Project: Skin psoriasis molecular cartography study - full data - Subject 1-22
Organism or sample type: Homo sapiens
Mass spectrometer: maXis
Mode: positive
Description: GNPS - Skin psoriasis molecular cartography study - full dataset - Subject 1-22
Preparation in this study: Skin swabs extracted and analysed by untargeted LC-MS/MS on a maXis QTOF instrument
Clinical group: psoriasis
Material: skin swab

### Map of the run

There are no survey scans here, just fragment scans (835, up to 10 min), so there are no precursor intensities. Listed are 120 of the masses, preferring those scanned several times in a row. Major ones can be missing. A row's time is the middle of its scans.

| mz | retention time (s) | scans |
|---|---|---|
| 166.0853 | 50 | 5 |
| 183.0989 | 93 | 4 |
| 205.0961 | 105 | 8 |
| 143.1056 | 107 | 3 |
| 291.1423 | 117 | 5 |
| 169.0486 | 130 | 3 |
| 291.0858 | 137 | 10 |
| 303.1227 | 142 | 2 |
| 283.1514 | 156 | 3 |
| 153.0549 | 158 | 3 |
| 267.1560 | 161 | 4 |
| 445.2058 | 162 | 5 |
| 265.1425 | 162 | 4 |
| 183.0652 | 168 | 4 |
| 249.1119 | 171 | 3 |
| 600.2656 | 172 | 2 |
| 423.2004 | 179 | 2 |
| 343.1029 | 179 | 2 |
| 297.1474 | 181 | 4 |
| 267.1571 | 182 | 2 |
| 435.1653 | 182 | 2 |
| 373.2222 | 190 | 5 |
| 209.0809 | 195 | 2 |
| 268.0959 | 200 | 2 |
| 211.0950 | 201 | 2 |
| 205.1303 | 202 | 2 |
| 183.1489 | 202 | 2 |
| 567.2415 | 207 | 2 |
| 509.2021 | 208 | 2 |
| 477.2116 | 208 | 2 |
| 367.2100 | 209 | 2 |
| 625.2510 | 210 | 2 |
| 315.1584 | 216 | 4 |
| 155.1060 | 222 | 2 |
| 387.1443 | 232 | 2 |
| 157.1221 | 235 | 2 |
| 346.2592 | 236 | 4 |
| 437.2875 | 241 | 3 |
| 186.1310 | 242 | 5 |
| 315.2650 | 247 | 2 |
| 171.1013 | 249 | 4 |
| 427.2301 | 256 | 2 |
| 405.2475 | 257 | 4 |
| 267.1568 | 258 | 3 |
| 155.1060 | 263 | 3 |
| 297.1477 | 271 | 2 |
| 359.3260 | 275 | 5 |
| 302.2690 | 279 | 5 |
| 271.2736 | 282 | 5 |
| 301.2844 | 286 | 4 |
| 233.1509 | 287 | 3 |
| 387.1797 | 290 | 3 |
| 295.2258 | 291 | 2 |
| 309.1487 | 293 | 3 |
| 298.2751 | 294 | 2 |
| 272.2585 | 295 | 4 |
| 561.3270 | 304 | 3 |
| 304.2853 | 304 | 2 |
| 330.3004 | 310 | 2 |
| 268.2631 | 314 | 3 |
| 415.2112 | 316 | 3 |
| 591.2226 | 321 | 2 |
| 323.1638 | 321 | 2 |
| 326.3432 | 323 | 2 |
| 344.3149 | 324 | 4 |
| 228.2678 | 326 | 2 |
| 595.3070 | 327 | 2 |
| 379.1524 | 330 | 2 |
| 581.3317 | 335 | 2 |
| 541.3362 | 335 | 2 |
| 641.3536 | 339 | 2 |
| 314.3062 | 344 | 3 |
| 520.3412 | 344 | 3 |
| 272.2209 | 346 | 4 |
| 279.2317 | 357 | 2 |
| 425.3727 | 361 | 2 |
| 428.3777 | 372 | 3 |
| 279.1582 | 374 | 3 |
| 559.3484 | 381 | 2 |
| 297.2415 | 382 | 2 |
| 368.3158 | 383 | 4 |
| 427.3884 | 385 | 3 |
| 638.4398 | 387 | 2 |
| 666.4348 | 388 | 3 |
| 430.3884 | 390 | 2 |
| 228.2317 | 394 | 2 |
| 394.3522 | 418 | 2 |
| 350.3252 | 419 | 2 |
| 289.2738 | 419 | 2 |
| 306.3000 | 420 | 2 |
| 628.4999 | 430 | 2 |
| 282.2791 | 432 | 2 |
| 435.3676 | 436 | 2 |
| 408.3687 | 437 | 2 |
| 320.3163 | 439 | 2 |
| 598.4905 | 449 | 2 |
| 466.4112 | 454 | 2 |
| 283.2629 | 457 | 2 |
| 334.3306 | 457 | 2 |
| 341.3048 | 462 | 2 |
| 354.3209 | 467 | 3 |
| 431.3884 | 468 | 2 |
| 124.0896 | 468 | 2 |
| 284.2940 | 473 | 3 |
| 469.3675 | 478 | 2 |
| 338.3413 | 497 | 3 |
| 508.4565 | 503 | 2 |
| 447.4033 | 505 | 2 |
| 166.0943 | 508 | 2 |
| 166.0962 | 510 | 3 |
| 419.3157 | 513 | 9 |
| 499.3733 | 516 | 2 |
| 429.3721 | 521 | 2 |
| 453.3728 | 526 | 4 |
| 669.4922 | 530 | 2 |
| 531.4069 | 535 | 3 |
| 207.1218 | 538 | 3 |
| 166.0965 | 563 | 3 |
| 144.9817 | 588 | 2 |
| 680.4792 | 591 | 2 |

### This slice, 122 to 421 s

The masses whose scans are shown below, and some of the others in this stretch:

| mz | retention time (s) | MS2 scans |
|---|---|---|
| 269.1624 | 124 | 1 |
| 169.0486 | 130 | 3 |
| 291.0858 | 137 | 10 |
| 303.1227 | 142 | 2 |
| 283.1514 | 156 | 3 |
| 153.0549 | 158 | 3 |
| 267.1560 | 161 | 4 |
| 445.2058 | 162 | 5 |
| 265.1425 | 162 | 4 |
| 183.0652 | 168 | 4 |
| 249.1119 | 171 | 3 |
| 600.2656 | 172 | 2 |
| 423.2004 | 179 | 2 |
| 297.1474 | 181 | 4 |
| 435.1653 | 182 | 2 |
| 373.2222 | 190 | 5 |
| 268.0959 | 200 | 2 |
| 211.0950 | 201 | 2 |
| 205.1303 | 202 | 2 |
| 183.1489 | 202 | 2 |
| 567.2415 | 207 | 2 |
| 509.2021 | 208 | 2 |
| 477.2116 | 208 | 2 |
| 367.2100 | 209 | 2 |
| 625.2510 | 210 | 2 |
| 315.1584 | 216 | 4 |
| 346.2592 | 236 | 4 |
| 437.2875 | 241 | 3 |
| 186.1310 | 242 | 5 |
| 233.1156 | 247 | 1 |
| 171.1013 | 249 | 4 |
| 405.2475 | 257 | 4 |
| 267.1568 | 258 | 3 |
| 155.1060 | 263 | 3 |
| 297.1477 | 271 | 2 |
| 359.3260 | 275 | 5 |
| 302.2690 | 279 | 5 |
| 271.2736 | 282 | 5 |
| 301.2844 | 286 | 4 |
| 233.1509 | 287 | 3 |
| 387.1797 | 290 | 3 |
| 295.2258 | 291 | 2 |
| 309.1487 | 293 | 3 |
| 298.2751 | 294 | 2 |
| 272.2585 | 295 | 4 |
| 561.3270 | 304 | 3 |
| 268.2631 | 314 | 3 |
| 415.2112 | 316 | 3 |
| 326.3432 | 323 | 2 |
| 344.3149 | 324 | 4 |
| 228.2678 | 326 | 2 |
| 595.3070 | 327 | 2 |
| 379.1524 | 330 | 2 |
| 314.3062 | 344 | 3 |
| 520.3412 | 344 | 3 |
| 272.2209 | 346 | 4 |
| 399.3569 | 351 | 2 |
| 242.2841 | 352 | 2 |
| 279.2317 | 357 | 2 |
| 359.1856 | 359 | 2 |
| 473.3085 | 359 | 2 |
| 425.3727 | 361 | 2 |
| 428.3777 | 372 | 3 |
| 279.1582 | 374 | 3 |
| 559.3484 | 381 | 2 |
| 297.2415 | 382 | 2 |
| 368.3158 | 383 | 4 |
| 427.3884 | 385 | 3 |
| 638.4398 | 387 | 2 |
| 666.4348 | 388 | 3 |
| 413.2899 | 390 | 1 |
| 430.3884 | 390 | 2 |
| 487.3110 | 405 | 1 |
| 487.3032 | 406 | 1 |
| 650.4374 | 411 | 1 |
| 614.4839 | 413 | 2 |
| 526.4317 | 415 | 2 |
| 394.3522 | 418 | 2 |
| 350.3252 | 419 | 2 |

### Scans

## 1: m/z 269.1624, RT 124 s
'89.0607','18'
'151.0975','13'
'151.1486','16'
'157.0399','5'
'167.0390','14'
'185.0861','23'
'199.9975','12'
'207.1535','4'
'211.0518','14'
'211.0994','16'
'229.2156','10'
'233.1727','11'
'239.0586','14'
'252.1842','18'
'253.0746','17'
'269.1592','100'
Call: Low-mass fragments fit 151.1486 C11H19+, 89.0607 C4H9O2+. Possible markers: 89.0607 (polyethylene glycol unit).

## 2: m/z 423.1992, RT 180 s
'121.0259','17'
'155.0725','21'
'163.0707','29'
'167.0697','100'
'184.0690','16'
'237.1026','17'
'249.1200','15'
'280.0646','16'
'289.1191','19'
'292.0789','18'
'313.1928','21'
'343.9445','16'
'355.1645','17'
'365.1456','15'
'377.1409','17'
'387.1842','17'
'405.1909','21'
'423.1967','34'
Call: Best ion formula, uncertain: C22H31O8+. A better scan would help confirm this. Some main peaks are unassigned, so the spectrum may be mixed.

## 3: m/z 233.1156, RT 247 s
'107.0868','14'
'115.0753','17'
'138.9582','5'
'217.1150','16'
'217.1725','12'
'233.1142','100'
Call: Best ion formula, uncertain: C12H18NaO3+. This ion alone may not settle the call.

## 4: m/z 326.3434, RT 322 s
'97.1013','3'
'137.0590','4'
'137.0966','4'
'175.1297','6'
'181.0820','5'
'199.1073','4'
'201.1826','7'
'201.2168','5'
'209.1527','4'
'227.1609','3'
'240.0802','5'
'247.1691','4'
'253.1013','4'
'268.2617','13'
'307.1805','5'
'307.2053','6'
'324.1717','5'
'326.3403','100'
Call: Best ion formula, uncertain: C21H44NO+. A better scan would help confirm this.

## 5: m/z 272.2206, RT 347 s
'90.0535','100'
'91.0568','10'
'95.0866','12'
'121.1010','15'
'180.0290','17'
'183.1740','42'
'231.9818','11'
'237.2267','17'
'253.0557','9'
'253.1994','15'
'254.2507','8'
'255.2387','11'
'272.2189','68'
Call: Unknown.

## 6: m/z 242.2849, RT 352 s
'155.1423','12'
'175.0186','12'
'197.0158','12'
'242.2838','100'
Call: Best ion formula, uncertain: C16H36N+.

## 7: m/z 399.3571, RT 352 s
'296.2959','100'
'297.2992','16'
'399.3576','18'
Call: Likely pendecamaine, CCCCCCCCCCCCCCCC(=O)NCCC[N+](C)(C)CC(=O)[O-] or a close isomer (C23H46N2O3, [M+H]+).
Peaks: 296.2959: C19H38NO+ | 399.3576: C23H47N2O3+ (precursor)

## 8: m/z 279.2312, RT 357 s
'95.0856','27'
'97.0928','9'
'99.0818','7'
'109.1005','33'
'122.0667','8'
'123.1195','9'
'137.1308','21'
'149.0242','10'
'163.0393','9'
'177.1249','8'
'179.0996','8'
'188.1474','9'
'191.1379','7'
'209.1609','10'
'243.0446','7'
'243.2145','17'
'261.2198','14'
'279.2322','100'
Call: The ion is C18H31O2+.

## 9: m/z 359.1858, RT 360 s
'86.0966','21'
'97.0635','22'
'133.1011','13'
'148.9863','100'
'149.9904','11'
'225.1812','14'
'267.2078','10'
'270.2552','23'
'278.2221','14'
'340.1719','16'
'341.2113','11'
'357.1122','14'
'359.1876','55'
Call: Low-mass fragments fit 133.1011 C10H13+, 86.0966 C5H12N+. Possible markers: 86.0966 (leucine or isoleucine immonium).

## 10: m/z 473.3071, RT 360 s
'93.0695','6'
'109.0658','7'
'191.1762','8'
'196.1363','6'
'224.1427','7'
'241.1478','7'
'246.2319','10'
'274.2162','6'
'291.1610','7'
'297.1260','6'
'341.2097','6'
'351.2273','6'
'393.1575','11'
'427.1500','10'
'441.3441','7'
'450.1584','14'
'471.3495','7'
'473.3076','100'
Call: Low-mass fragments fit 109.0658 C7H9O+, 93.0695 C7H9+.

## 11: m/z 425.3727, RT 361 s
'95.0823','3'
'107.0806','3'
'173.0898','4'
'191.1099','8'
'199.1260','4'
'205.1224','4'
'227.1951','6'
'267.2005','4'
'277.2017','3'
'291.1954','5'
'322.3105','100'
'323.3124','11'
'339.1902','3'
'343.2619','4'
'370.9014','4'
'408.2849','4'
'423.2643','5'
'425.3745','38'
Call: Ion C25H49N2O3+, likely [M+H]+ of C25H48N2O3; structure open. Class: Carboxylic acids and derivatives.
Peaks: 322.3105: C21H40NO+ | 425.3745: C25H49N2O3+ (precursor)
Ranked candidates: CCCCCCCCC=CCCCCCCCC(=O)NCCC[N+](C)(C)CC(=O)[O-] as [M+H]+ (38%) | CCCCCCCCC=CCCCCCCCC(=O)NCCC[N+](C)(C)CC(=O)O as [M]+ (8%) | none of these (54%)

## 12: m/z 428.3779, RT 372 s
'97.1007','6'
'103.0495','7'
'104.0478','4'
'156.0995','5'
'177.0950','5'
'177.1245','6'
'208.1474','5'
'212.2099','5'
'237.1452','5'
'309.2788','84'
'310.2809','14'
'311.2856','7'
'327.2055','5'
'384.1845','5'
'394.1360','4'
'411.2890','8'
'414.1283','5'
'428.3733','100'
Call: Low-mass fragments fit 103.0495 C3H7N2O2+, 97.1007 C7H13+.

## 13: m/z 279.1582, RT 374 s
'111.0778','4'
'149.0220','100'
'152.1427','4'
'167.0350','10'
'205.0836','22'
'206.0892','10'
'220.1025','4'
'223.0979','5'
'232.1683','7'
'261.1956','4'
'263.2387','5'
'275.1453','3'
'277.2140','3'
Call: Ion C16H23O4+, likely [M+H]+ of C16H22O4; structure open. A better scan would help confirm this.
Peaks: 149.0220: C8H5O3+ | 167.0350: C8H7O4+ | 223.0979: C12H15O4+ (C4H8 lost)

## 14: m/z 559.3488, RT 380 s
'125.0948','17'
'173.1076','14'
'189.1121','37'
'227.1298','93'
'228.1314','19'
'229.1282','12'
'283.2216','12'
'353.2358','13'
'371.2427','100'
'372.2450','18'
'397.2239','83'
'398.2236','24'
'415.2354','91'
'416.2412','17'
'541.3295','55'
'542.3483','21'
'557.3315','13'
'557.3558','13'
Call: Best ion formula, uncertain: C29H51O10+.
Peaks: 125.0948: C8H13O+ | 189.1121: C9H17O4+ | 371.2427: C20H35O6+ | 397.2239: C21H33O7+ | 415.2354: C21H35O8+ | 542.3483: C29H50O9+•

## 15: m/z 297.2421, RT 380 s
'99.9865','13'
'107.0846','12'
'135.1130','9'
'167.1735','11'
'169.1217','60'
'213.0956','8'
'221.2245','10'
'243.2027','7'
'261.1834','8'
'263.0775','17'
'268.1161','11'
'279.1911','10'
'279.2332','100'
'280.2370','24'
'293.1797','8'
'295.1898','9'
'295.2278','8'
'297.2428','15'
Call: Ion C18H33O3+, likely [M+H]+ of C18H32O3; structure open.
Peaks: 107.0846: C8H11+ | 169.1217: C10H17O2+ | 221.2245: C16H29+ (C2H4O3 lost) | 279.2332: C18H31O2+ (H2O lost) | 297.2428: C18H33O3+ (precursor)

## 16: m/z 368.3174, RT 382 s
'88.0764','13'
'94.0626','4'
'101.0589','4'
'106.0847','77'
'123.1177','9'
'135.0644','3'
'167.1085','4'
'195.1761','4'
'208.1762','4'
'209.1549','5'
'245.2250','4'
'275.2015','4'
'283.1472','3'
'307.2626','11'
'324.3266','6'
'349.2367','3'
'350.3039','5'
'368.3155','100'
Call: Best ion formula, uncertain: C22H42NO3+.

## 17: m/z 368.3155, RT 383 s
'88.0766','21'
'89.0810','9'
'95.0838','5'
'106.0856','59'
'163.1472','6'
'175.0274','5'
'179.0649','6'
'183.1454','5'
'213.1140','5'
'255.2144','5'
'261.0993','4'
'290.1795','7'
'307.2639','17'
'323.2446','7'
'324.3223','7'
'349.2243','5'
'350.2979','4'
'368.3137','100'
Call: Probably FA 18:2 amide of diethanolamine, C22H41NO3, as [M+H]+.
Peaks: 88.0766: C4H10NO+ | 106.0856: C4H12NO2+ | 163.1472: C12H19+ | 307.2639: C20H35O2+ (C2H7NO lost) | 368.3137: C22H42NO3+ (precursor)

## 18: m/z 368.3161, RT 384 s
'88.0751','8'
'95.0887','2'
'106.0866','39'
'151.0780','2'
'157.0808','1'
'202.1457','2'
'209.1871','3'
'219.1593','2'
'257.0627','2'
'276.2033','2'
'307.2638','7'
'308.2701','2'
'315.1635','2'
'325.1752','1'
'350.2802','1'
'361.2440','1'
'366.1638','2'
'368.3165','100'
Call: Probably FA 18:2 amide of diethanolamine, C22H41NO3, as [M+H]+. A better scan would help confirm this.
Peaks: 88.0751: C4H10NO+ | 106.0866: C4H12NO2+ | 307.2638: C20H35O2+ (C2H7NO lost) | 368.3165: C22H42NO3+ (precursor)

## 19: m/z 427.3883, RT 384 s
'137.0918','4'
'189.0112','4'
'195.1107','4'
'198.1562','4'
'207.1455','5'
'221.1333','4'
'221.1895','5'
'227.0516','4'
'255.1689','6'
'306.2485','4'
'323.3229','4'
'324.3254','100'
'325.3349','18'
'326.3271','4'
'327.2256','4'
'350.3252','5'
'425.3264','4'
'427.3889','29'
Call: [M+H]+ of C25H50N2O3; a weak lead is carboxymethyl-dimethyl-[3-(octadecanoylamino)propyl]azanium, CCCCCCCCCCCCCCCCCC(=O)NCCC[N+](C)(C)CC(=O)[O-] or something close to it. A better scan would help confirm this.
Peaks: 221.1895: C15H25O+ | 324.3254: C21H42NO+ | 427.3889: C25H51N2O3+ (precursor)

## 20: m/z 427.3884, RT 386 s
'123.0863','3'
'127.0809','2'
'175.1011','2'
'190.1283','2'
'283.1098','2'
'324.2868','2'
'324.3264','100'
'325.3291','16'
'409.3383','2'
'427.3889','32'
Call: [M+H]+ of C25H50N2O3; a weak lead is carboxymethyl-dimethyl-[3-(octadecanoylamino)propyl]azanium, CCCCCCCCCCCCCCCCCC(=O)NCCC[N+](C)(C)CC(=O)[O-] or something close to it. A better scan would help confirm this.
Peaks: 324.3264: C21H42NO+ | 427.3889: C25H51N2O3+ (precursor)

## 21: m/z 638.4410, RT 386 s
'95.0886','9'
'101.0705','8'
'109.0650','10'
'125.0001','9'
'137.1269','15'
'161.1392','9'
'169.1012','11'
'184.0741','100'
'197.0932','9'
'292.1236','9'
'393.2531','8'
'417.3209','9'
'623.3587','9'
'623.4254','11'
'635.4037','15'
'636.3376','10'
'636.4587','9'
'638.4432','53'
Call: Tentatively the lipid PS O-26:0 (C32H64NO9P, [M+H]+).
Peaks: 109.0650: C7H9O+ | 125.0001: C2H6O4P+ | 169.1012: C13H13+ | 197.0932: C7H18O4P+ | 417.3209: C23H45O6+ | 638.4432: C32H65NO9P+ (precursor)

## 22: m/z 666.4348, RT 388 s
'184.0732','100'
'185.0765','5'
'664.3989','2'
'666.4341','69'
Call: Probably PC 25:1;O2, C33H64NO10P, as [M+H]+.
Peaks: 184.0732: C5H15NO4P+ | 666.4341: C33H65NO10P+ (precursor)

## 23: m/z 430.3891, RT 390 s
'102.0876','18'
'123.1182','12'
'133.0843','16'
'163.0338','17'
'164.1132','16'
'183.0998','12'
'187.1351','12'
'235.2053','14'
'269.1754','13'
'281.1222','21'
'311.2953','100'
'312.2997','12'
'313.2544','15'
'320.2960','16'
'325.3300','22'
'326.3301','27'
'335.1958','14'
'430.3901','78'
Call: Best ion formula, uncertain: C25H52NO4+.

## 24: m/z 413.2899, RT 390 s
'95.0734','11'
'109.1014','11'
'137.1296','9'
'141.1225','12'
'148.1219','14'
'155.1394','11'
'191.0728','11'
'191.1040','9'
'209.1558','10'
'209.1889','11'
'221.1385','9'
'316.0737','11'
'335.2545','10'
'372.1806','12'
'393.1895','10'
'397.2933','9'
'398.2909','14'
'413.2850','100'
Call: Low-mass fragments fit 109.1014 C8H13+.

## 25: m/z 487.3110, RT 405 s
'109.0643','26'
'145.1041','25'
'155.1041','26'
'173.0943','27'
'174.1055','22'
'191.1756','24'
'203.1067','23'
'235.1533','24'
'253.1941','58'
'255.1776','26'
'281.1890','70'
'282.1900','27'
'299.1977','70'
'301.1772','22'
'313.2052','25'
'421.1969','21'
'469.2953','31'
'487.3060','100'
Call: Unknown.

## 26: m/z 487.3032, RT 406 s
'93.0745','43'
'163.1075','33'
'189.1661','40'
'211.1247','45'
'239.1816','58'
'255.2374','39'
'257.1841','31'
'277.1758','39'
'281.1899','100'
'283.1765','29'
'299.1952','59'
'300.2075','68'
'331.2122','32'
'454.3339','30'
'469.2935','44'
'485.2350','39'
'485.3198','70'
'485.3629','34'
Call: Mass differences fit H2O to 469.2935.

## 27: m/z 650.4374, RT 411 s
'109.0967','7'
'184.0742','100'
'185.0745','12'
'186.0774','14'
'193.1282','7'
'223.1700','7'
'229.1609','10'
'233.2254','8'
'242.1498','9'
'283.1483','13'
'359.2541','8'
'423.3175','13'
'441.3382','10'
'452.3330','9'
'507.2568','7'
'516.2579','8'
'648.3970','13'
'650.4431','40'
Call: Probably PC 25:1;O, C33H64NO9P, as [M+H]+.
Peaks: 223.1700: C14H23O2+ | 233.2254: C17H29+ | 242.1498: C9H25NO4P+ | 283.1483: C22H19+ | 650.4431: C33H65NO9P+ (precursor)

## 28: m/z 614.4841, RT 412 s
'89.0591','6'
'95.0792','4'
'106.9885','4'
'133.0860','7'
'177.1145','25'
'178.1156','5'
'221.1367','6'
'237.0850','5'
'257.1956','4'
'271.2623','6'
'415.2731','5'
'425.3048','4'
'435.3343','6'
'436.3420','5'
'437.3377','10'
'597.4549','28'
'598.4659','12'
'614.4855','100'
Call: Best ion formula, uncertain: C31H68NO10+. A better scan would help confirm this.

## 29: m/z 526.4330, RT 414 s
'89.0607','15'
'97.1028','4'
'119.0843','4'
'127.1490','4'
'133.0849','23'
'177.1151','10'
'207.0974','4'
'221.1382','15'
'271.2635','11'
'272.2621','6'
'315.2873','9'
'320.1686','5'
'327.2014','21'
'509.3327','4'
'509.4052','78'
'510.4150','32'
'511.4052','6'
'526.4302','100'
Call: Ion C27H60NO8+, likely [M+NH4]+ of C27H56O8; structure open.
Peaks: 119.0843: C9H11+ | 127.1490: C9H19+ | 271.2635: C17H35O2+ | 327.2014: C14H31O8+ | 509.4052: C27H57O8+ (NH3 lost) | 526.4302: C27H60NO8+ (precursor)
Ranked candidates for C27H56O8 [M+NH4]+: CCCCCCCCCCCCCOCCOCCOCCOCCOCCOCCOCCO (22%) | CC(C)CCCCCCCCCCOCCOCCOCCOCCOCCOCCOCCO (16%) | none of these (62%)

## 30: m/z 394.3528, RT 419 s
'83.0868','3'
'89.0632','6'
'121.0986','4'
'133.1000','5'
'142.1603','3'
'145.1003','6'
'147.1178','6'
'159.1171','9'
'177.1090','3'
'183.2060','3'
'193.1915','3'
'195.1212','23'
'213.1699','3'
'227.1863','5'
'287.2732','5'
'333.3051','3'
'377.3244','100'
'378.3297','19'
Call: Ion C21H48NO5+, likely [M+NH4]+ of C21H44O5; structure open. Class: Organooxygen compounds. A better scan would help confirm this.
Peaks: 133.1000: C10H13+ | 145.1003: C11H13+ | 147.1178: C11H15+ | 159.1171: C12H15+ | 195.1212: C8H19O5+ | 377.3244: C21H45O5+ (NH3 lost)
Ranked candidates for C21H44O5 [M+NH4]+: 2-[2-[2-(2-tridecoxyethoxy)ethoxy]ethoxy]ethanol, CCCCCCCCCCCCCOCCOCCOCCOCCO (21%) | 2-[2-[2-[2-(11-methyldodecoxy)ethoxy]ethoxy]ethoxy]ethanol, CC(C)CCCCCCCCCCOCCOCCOCCOCCO (9%) | CCCCCCCCCC(C)CCOCCOCCOCCOCCO (in silico) (3%) | none of these (67%)

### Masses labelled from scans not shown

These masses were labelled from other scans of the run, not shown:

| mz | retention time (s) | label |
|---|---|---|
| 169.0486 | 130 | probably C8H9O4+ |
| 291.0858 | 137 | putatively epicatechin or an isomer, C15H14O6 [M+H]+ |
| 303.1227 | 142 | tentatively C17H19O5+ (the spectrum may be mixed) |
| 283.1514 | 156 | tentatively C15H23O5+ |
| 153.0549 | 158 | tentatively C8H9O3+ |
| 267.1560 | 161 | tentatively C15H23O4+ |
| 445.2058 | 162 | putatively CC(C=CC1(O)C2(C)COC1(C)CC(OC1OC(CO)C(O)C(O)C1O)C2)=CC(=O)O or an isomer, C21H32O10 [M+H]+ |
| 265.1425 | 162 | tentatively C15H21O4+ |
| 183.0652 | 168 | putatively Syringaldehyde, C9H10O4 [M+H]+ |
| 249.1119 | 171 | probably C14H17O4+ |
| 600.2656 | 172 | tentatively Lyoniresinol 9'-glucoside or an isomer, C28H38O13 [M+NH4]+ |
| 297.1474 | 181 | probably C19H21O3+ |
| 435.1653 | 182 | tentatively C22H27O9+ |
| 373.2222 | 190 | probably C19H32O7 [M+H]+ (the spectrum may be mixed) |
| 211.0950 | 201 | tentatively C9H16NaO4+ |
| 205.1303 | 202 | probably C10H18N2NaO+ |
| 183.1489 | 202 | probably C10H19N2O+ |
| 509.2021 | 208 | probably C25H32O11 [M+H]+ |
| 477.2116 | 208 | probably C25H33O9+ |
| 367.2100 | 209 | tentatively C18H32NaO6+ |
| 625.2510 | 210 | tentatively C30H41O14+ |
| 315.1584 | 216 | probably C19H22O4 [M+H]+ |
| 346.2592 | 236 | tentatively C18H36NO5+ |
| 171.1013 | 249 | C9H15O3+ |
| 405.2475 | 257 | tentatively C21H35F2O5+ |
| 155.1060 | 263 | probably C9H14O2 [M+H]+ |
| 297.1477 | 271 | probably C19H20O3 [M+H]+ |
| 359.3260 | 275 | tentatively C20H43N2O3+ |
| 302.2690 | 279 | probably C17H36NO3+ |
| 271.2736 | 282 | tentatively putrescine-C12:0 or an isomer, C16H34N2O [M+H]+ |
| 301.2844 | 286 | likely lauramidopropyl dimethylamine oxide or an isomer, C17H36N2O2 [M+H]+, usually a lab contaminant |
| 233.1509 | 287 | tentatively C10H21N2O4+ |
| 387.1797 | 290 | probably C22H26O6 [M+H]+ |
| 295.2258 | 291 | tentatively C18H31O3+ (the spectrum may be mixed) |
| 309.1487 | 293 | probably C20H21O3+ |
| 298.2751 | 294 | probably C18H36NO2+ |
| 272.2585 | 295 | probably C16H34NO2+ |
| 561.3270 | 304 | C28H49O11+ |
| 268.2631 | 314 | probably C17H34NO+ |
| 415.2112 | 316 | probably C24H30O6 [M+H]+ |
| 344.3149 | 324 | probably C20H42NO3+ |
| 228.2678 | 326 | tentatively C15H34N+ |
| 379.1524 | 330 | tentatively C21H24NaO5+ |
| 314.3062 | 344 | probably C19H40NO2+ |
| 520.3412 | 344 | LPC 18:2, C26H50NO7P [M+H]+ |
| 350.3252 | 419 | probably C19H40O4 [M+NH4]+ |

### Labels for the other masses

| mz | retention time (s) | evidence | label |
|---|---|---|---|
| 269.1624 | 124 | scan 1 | not assigned |
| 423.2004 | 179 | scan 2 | tentatively C22H31O8+ (the spectrum may be mixed) |
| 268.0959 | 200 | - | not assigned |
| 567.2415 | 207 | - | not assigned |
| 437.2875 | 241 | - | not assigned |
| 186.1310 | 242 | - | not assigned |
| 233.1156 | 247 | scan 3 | tentatively C12H18NaO3+ |
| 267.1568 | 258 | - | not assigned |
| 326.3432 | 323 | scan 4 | tentatively C21H44NO+ |
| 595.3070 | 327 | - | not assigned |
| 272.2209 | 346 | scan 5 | not assigned |
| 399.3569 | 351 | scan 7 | likely pendecamaine or an isomer, C23H46N2O3 [M+H]+, usually a lab contaminant |
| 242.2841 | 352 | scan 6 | tentatively C16H36N+ |
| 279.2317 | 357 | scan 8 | probably C18H31O2+ |
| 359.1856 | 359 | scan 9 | not assigned |
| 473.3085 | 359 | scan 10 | not assigned |
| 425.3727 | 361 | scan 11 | probably C25H48N2O3 [M+H]+ |
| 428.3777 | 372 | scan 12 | not assigned |
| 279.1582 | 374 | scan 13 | probably C16H22O4 [M+H]+ |
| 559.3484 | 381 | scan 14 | tentatively C29H51O10+ |
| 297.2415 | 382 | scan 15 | probably C18H32O3 [M+H]+ |
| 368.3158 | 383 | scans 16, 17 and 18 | likely FA 18:2 amide of diethanolamine, C22H41NO3 [M+H]+, usually a lab contaminant |
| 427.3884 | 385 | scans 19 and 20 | tentatively carboxymethyl-dimethyl-[3-(octadecanoylamino)propyl]azanium or an isomer, C25H50N2O3 [M+H]+, usually a lab contaminant |
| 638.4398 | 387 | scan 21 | tentatively PS O-26:0, C32H64NO9P [M+H]+ |
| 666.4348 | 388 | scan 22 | likely PC 25:1;O2, C33H64NO10P [M+H]+ |
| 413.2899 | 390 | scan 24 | not assigned |
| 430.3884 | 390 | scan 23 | tentatively C25H52NO4+ |
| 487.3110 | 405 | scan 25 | not assigned |
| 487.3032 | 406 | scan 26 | not assigned |
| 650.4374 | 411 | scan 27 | likely PC 25:1;O, C33H64NO9P [M+H]+ |
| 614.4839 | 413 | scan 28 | tentatively C31H68NO10+ |
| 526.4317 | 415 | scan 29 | probably C27H56O8 [M+NH4]+ |
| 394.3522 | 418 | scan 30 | probably C21H44O5 [M+NH4]+ |